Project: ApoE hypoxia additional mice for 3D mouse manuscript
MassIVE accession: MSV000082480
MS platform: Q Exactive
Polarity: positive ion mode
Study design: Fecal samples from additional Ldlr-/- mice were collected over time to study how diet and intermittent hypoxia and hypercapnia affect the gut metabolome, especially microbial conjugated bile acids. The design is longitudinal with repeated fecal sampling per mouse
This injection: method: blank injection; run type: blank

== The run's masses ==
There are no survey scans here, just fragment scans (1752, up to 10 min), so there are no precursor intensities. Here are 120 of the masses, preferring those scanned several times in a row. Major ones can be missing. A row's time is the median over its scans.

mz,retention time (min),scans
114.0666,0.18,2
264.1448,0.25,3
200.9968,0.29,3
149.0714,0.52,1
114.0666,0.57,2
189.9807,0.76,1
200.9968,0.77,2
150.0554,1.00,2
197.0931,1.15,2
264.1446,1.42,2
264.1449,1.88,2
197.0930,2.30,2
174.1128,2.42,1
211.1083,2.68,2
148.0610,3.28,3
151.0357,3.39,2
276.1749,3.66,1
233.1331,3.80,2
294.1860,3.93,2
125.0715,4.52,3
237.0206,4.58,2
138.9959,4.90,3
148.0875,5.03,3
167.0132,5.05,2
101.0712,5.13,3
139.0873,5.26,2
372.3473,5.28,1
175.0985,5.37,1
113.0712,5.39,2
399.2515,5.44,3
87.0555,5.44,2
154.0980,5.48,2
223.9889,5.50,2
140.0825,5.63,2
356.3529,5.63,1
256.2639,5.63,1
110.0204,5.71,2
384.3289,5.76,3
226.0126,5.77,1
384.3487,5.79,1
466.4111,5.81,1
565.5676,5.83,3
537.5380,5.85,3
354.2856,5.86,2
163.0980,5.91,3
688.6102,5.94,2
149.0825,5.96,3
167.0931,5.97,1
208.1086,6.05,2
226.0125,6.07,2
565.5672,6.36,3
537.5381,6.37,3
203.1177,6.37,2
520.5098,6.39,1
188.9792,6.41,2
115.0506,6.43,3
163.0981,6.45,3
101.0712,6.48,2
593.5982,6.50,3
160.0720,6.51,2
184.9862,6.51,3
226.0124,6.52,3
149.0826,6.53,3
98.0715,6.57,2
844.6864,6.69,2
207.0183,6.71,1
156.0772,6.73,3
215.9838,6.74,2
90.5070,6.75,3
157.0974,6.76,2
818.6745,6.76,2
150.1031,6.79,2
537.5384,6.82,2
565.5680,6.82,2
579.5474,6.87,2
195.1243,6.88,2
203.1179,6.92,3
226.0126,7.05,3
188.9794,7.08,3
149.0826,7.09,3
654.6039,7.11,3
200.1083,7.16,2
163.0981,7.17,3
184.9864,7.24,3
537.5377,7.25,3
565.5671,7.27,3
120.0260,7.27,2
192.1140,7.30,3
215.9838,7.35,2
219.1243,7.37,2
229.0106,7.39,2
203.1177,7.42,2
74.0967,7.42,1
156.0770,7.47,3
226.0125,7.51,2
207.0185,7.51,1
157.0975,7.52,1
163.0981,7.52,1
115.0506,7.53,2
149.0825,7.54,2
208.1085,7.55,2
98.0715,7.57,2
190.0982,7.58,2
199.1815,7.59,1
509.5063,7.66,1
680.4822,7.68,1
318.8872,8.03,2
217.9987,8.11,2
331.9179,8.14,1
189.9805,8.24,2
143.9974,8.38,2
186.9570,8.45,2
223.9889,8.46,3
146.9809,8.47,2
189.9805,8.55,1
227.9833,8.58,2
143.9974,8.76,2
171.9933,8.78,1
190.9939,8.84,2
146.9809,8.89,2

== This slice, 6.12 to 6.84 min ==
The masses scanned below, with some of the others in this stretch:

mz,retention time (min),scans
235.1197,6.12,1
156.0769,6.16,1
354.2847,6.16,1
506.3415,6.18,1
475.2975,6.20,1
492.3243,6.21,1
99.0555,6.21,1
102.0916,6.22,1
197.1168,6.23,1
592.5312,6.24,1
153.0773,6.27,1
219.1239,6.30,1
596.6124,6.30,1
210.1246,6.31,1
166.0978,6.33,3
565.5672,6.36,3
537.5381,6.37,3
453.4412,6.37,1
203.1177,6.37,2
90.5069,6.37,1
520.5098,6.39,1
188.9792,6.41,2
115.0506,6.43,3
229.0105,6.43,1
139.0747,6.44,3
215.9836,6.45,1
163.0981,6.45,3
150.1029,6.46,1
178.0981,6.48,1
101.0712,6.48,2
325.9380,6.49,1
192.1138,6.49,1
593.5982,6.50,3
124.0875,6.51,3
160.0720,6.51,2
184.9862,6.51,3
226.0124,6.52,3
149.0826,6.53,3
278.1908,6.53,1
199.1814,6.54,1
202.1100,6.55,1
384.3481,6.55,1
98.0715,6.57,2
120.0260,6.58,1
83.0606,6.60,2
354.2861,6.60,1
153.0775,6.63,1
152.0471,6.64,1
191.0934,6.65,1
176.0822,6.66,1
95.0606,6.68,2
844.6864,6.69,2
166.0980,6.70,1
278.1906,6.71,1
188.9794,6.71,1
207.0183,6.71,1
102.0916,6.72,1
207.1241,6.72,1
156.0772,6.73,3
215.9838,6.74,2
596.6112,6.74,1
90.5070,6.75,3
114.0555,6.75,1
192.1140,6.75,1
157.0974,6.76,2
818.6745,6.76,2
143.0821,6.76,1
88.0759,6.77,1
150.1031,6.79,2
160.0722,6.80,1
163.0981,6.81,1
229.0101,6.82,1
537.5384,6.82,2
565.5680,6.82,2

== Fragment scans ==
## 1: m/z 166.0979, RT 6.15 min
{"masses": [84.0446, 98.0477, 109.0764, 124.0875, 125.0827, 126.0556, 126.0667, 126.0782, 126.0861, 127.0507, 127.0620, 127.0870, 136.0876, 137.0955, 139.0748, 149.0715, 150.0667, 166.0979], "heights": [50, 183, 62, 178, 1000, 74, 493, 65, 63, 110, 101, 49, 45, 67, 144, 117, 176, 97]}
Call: Ion formula C8H12N3O+; adduct and structure open. This scan alone may not settle the call. Estimated probability 0.94.

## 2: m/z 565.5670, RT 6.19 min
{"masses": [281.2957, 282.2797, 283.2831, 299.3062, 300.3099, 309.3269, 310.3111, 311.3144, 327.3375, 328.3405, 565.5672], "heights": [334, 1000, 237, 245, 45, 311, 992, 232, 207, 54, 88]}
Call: [M+H]+ of C36H72N2O2; probably N-[2-(hexadecanoylamino)ethyl]octadecanamide, CCCCCCCCCCCCCCCCCC(=O)NCCNC(=O)CCCCCCCCCCCCCCC or a near isomer. Estimated probability 0.73. Likely class: Fatty Acyls.

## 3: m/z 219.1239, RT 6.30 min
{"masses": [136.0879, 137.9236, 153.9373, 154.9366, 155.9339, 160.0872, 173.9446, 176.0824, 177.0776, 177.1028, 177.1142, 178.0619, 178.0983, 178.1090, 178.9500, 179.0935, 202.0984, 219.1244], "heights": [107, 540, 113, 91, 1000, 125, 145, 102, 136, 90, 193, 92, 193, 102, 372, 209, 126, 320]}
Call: Best ion formula, uncertain: C11H15N4O+. The call may need more than this one scan. Much of the strong signal is not assigned to this ion.

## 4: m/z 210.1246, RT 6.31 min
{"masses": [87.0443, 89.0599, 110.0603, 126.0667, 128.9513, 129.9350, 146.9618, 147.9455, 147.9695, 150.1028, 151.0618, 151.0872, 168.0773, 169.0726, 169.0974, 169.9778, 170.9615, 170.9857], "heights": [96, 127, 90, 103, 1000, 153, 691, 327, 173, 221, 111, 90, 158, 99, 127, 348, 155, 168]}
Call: Losses from the precursor: C3H6 to 168.0773, C2H4O2 to 150.1028. Fragments with one fitting formula: 168.0773 C7H10N3O2+, 151.0618 C6H7N4O+, 150.1028 C8H12N3+, 126.0667 C5H8N3O+, 89.0599 C4H9O2+.

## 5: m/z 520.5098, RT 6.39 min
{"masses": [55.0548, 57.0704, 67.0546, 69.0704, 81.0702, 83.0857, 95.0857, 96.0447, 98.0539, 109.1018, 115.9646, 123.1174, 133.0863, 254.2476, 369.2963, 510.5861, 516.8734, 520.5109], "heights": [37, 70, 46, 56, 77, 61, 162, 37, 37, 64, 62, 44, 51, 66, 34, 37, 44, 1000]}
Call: Fragment formulas: 95.0857 C7H11+, 81.0702 C6H9+. Best ion formula, uncertain: C34H66NO2+. Estimated probability 0.54.

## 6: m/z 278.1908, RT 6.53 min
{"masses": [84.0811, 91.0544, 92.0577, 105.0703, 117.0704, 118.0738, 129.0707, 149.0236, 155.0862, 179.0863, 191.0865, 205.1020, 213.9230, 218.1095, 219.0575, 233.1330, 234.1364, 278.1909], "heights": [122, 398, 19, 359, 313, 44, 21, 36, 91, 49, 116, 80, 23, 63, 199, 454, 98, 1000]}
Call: Peaks explained: 233.1330 C18H17+, 117.0704 C9H9+, 105.0703 C8H9+, 91.0544 C7H7+. Ion formula C20H24N+; adduct and structure open. Estimated probability 1.00. Likely class: Dibenzocycloheptenes.

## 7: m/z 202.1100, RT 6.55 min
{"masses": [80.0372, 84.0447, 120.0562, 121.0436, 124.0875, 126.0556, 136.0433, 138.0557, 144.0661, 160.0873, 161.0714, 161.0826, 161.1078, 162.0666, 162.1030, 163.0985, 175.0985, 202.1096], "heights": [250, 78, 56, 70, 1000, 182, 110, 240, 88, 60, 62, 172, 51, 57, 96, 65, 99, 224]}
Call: Ranked ion formulas (unconfirmed): C10H12N5+, score 0.21. Fragments with one fitting formula: 161.1078 C10H13N2+, 161.0826 C8H9N4+, 160.0873 C9H10N3+, 124.0875 C6H10N3+, 120.0562 C6H6N3+.

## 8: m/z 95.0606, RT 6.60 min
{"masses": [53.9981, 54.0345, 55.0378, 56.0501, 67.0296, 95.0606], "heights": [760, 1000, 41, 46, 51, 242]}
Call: Ion formula C5H7N2+; adduct and structure open. Estimated probability 1.00.

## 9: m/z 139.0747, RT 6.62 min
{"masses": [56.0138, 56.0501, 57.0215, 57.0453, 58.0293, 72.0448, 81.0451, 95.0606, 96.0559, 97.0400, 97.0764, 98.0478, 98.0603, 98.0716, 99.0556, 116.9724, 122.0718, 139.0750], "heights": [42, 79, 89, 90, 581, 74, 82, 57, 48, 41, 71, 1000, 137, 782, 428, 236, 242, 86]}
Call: Fragments with one fitting formula: 122.0718 C6H8N3+, 99.0556 C4H7N2O+, 98.0716 C4H8N3+, 98.0603 C5H8NO+, 81.0451 C4H5N2+.

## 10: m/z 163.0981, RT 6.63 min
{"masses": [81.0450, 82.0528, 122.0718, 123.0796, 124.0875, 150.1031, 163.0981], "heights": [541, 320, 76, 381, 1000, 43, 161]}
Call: Ion formula C8H11N4+; adduct and structure open. Estimated probability 0.94.

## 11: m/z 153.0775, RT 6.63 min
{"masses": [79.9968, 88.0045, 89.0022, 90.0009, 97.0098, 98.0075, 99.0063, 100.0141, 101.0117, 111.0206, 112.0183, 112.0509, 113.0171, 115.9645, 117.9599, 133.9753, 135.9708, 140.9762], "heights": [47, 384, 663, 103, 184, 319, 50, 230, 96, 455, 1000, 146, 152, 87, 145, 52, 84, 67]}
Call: Best ion formula, uncertain: C6H9N4O+. The call may need more than this one scan. Much of the strong signal is not assigned to this ion.

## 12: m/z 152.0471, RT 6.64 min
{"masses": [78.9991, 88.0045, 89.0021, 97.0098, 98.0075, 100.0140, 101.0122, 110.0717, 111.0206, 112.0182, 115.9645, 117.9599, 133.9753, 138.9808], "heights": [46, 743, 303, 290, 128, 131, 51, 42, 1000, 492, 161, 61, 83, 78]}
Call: Best ion formula, uncertain: C6H11KNO+. Another ion of the same compound would help confirm this. Much of the strong signal is not assigned to this ion.

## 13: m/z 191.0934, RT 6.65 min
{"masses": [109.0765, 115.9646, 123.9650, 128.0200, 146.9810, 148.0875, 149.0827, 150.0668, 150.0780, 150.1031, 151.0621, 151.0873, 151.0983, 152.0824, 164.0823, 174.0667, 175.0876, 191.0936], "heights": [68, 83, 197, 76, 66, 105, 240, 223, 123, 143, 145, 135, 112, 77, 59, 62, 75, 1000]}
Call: Assigned ions: 152.0824 C7H10N3O+, 151.0873 C8H11N2O+, 151.0621 C6H7N4O+, 150.0668 C7H8N3O+, 149.0827 C7H9N4+, 148.0875 C8H10N3+. Best ion formula, uncertain: C9H11N4O+. Estimated probability 0.70.

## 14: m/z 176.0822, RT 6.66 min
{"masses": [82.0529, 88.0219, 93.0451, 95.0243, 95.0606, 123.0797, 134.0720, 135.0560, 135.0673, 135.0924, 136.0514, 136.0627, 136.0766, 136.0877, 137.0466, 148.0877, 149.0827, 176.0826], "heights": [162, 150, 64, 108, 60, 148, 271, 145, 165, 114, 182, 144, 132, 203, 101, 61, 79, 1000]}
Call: Peaks explained: 136.0514 C6H6N3O+, 135.0560 C7H7N2O+, 134.0720 C7H8N3+. Ion formula C9H10N3O+; adduct and structure open. Estimated probability 0.94.

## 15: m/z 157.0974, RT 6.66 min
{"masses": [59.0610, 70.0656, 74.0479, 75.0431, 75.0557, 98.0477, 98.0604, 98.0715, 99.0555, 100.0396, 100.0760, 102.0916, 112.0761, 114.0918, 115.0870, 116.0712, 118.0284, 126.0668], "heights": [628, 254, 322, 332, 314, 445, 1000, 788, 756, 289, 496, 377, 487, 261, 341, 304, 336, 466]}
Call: Ion formula C7H13N2O2+; adduct and structure open. Estimated probability 0.99.

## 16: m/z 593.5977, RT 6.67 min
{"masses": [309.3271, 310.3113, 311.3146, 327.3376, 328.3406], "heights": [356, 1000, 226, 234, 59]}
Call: Fragments: 327.3376 C20H43N2O+, 310.3113 C20H40NO+, 309.3271 C20H41N2+. [M+H]+ of C38H76N2O2; probably CCCCCCCCCCCCCCCCCC(=O)NCCNC(=O)CCCCCCCCCCCCCCCCC or a near isomer. Estimated probability 0.75. Likely class: Fatty Acyls.

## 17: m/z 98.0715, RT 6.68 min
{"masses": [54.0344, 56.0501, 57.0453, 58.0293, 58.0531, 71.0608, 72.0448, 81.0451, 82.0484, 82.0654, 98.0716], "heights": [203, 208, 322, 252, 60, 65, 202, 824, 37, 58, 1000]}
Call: Ion formula C4H8N3+; adduct and structure open. Estimated probability 1.00.

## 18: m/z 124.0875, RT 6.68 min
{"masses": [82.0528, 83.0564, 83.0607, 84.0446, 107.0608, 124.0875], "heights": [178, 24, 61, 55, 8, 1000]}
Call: Assigned ions: 107.0608 C6H7N2+, 83.0607 C4H7N2+. Ion formula C6H10N3+; adduct and structure open. Estimated probability 1.00.

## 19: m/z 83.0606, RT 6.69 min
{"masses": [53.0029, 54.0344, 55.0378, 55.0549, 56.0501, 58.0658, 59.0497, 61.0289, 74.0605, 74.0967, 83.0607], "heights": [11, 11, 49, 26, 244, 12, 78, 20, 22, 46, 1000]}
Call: C4H7N2+; most likely C4H6N2 as [M+H]+. No structure assigned. Estimated probability 0.98.
Candidates for C4H6N2 [M+H]+, with the chance of each:
  0.36 1-Methylimidazole, Cn1ccnc1
  0.07 4-methylimidazole, Cc1cnc[nH]1
  0.57 other

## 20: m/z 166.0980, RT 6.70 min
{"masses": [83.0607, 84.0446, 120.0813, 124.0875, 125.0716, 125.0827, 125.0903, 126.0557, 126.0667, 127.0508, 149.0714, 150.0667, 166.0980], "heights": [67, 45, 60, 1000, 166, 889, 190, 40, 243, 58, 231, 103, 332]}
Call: Ion formula C8H12N3O+; adduct and structure open. Estimated probability 0.96.

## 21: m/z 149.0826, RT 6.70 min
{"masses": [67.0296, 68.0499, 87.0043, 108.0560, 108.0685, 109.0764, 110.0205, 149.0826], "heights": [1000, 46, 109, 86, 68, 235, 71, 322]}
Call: Assigned ions: 109.0764 C6H9N2+, 108.0560 C5H6N3+, 67.0296 C3H3N2+. Ion formula C7H9N4+; adduct and structure open. Estimated probability 0.99.
Candidates for C7H8N4 [M+H]+, with the chance of each:
  0.08 (2,6-dimethylpyrimidin-4-yl)cyanamide, Cc1cc(NC#N)nc(C)n1
  0.03 Cc1nc(C)nc(CC#N)n1 (in silico)
  0.89 other

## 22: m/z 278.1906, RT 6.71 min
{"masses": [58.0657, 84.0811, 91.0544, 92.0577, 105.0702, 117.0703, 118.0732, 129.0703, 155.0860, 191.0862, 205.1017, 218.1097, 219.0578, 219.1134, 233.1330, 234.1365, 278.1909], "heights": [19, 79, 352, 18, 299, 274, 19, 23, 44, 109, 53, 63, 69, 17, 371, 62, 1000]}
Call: Peaks explained: 233.1330 C18H17+, 91.0544 C7H7+. Ion formula C20H24N+; adduct and structure open. Estimated probability 1.00. Likely class: Dibenzocycloheptenes.

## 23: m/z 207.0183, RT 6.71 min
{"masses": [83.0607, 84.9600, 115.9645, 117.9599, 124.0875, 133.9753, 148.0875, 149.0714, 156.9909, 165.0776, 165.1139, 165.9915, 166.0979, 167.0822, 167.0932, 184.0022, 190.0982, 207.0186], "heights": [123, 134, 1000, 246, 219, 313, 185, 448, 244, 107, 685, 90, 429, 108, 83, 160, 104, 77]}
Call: Fragments with one fitting formula: 83.0607 C4H7N2+.

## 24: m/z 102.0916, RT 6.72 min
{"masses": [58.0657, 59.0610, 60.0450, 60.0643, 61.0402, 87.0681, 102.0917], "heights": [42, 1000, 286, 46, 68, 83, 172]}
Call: Ion formula C5H12NO+; adduct and structure open. Much of the strong signal is not assigned to this ion.

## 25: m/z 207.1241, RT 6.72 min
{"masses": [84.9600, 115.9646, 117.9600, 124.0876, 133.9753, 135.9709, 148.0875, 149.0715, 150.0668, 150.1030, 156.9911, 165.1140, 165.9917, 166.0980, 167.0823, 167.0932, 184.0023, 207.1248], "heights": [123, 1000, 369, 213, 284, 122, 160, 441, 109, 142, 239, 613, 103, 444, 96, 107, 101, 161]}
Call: Best ion formula, uncertain: C10H15N4O+. Another ion of the same compound would help confirm this.

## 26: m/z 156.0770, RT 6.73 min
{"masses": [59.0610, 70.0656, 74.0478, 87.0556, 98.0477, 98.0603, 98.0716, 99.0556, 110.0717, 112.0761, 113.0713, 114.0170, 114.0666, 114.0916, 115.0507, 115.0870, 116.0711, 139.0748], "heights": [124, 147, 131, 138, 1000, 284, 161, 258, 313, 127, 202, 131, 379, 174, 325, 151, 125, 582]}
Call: Ion formula C6H10N3O2+; adduct and structure open. Estimated probability 0.99.

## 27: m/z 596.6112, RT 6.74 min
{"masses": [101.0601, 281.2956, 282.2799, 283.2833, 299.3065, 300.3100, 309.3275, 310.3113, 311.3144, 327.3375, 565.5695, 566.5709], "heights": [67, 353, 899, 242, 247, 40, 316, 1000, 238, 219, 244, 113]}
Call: Tentatively N-[2-(heptadecanoylamino)ethyl]octadecanamide, CCCCCCCCCCCCCCCCCC(=O)NCCNC(=O)CCCCCCCCCCCCCCCC or a related isomer (C37H74N2O2, [M+NH4]+). Estimated probability 0.51.

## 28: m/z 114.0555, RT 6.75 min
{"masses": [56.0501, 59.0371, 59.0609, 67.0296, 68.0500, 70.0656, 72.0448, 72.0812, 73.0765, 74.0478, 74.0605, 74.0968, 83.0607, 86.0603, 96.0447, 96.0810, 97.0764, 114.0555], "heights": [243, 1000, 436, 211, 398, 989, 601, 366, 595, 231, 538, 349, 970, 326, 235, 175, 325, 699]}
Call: Peaks explained: 72.0448 C3H6NO+, 70.0656 C4H8N+, 68.0500 C4H6N+. Ion formula C5H8NO2+; adduct and structure open. Estimated probability 0.97.

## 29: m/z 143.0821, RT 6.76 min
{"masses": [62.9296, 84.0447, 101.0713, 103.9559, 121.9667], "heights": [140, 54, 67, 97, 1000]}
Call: Fragments with one fitting formula: 101.0713 C4H9N2O+, 84.0447 C4H6NO+.

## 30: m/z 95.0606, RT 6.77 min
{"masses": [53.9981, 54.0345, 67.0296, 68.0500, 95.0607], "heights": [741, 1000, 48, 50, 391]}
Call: Peaks explained: 68.0500 C4H6N+, 67.0296 C3H3N2+, 54.0345 C3H4N+. Ion formula C5H7N2+; adduct and structure open. Estimated probability 1.00.

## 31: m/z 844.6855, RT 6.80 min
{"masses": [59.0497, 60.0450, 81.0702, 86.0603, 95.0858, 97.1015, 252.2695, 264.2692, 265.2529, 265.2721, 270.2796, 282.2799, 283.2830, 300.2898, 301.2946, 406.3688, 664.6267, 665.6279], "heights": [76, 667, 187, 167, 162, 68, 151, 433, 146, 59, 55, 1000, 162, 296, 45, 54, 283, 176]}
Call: C48H94NO10+; most likely C48H93NO10 as [M+H]+. No structure assigned. Estimated probability 0.95.

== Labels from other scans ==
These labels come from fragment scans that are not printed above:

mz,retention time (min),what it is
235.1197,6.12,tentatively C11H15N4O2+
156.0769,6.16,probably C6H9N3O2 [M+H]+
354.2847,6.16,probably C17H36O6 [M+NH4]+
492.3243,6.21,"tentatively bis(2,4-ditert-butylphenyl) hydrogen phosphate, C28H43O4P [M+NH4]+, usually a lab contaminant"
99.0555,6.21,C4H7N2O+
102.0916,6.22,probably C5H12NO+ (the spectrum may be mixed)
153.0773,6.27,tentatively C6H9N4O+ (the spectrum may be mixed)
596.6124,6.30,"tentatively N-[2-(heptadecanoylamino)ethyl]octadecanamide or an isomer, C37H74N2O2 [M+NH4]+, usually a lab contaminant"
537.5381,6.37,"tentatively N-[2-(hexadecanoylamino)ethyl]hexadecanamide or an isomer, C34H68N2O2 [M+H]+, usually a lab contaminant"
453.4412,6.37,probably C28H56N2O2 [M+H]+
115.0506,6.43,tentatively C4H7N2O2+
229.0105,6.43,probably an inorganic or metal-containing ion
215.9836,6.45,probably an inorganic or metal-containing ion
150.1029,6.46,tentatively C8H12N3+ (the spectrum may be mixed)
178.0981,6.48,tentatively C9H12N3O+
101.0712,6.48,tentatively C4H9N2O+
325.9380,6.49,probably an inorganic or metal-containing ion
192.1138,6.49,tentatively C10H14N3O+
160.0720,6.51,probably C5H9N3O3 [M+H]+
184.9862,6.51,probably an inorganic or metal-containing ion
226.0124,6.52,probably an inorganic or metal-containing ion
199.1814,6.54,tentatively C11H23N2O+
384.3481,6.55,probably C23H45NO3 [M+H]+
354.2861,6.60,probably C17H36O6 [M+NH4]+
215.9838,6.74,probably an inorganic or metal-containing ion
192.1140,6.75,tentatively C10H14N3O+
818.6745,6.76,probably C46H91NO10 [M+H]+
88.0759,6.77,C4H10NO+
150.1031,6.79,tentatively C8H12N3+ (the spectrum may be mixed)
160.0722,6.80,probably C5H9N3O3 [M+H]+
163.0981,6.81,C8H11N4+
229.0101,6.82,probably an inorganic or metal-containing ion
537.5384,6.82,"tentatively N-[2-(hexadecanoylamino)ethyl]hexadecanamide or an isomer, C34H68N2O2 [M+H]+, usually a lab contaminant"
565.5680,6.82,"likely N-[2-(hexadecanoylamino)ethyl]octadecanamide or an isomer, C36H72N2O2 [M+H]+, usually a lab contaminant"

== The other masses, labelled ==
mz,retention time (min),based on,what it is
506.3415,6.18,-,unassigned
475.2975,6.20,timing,"probably [M+H]+ of the molecule that gives 492.3243 (C28H43O4P), usually a lab contaminant"
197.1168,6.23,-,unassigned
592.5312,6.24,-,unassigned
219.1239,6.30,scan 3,tentatively C11H15N4O+ (the spectrum may be mixed)
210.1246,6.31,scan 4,unassigned
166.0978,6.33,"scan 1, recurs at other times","probably C8H12N3O+ (perhaps background, or a peak's tail)"
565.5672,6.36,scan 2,"likely N-[2-(hexadecanoylamino)ethyl]octadecanamide or an isomer, C36H72N2O2 [M+H]+, usually a lab contaminant"
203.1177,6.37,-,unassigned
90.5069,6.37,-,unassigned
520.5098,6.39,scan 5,tentatively C34H66NO2+
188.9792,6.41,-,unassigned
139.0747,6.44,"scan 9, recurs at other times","unassigned (perhaps background, or a peak's tail)"
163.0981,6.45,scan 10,C8H11N4+
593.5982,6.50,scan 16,"likely CCCCCCCCCCCCCCCCCC(=O)NCCNC(=O)CCCCCCCCCCCCCCCCC or an isomer, C38H76N2O2 [M+H]+, usually a lab contaminant"
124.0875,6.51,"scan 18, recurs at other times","C6H10N3+ (perhaps background, or a peak's tail)"
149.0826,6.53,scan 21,C7H9N4+
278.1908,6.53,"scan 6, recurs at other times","C20H24N+ (perhaps background, or a peak's tail)"
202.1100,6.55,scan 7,unassigned
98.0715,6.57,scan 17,C4H8N3+
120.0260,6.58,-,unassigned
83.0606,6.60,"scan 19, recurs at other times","probably C4H6N2 [M+H]+ (perhaps background, or a peak's tail)"
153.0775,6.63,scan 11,tentatively C6H9N4O+ (the spectrum may be mixed)
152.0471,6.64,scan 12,tentatively C6H11KNO+ (the spectrum may be mixed)
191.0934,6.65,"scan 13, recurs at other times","tentatively C9H11N4O+ (perhaps background, or a peak's tail)"
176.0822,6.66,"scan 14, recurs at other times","C9H10N3O+ (perhaps background, or a peak's tail)"
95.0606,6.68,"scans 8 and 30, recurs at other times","C5H7N2+ (perhaps background, or a peak's tail)"
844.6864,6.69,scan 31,probably C48H93NO10 [M+H]+
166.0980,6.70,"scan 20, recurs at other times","C8H12N3O+ (perhaps background, or a peak's tail)"
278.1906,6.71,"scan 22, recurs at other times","C20H24N+ (perhaps background, or a peak's tail)"
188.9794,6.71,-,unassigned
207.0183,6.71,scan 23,unassigned
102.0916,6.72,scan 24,probably C5H12NO+ (the spectrum may be mixed)
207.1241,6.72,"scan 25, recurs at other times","tentatively C10H15N4O+ (perhaps background, or a peak's tail)"
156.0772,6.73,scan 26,C6H10N3O2+
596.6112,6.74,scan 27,"tentatively N-[2-(heptadecanoylamino)ethyl]octadecanamide or an isomer, C37H74N2O2 [M+NH4]+, usually a lab contaminant"
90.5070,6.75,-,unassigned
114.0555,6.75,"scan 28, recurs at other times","C5H8NO2+ (perhaps background, or a peak's tail)"
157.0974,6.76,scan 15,C7H13N2O2+
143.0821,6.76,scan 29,unassigned

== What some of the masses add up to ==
- At 6.21 min, 2 masses probably come from one molecule, tentatively bis(2,4-ditert-butylphenyl) hydrogen phosphate (C28H43O4P), usually a lab contaminant: 492.3243 [M+NH4]+ and 475.2975 [M+H]+.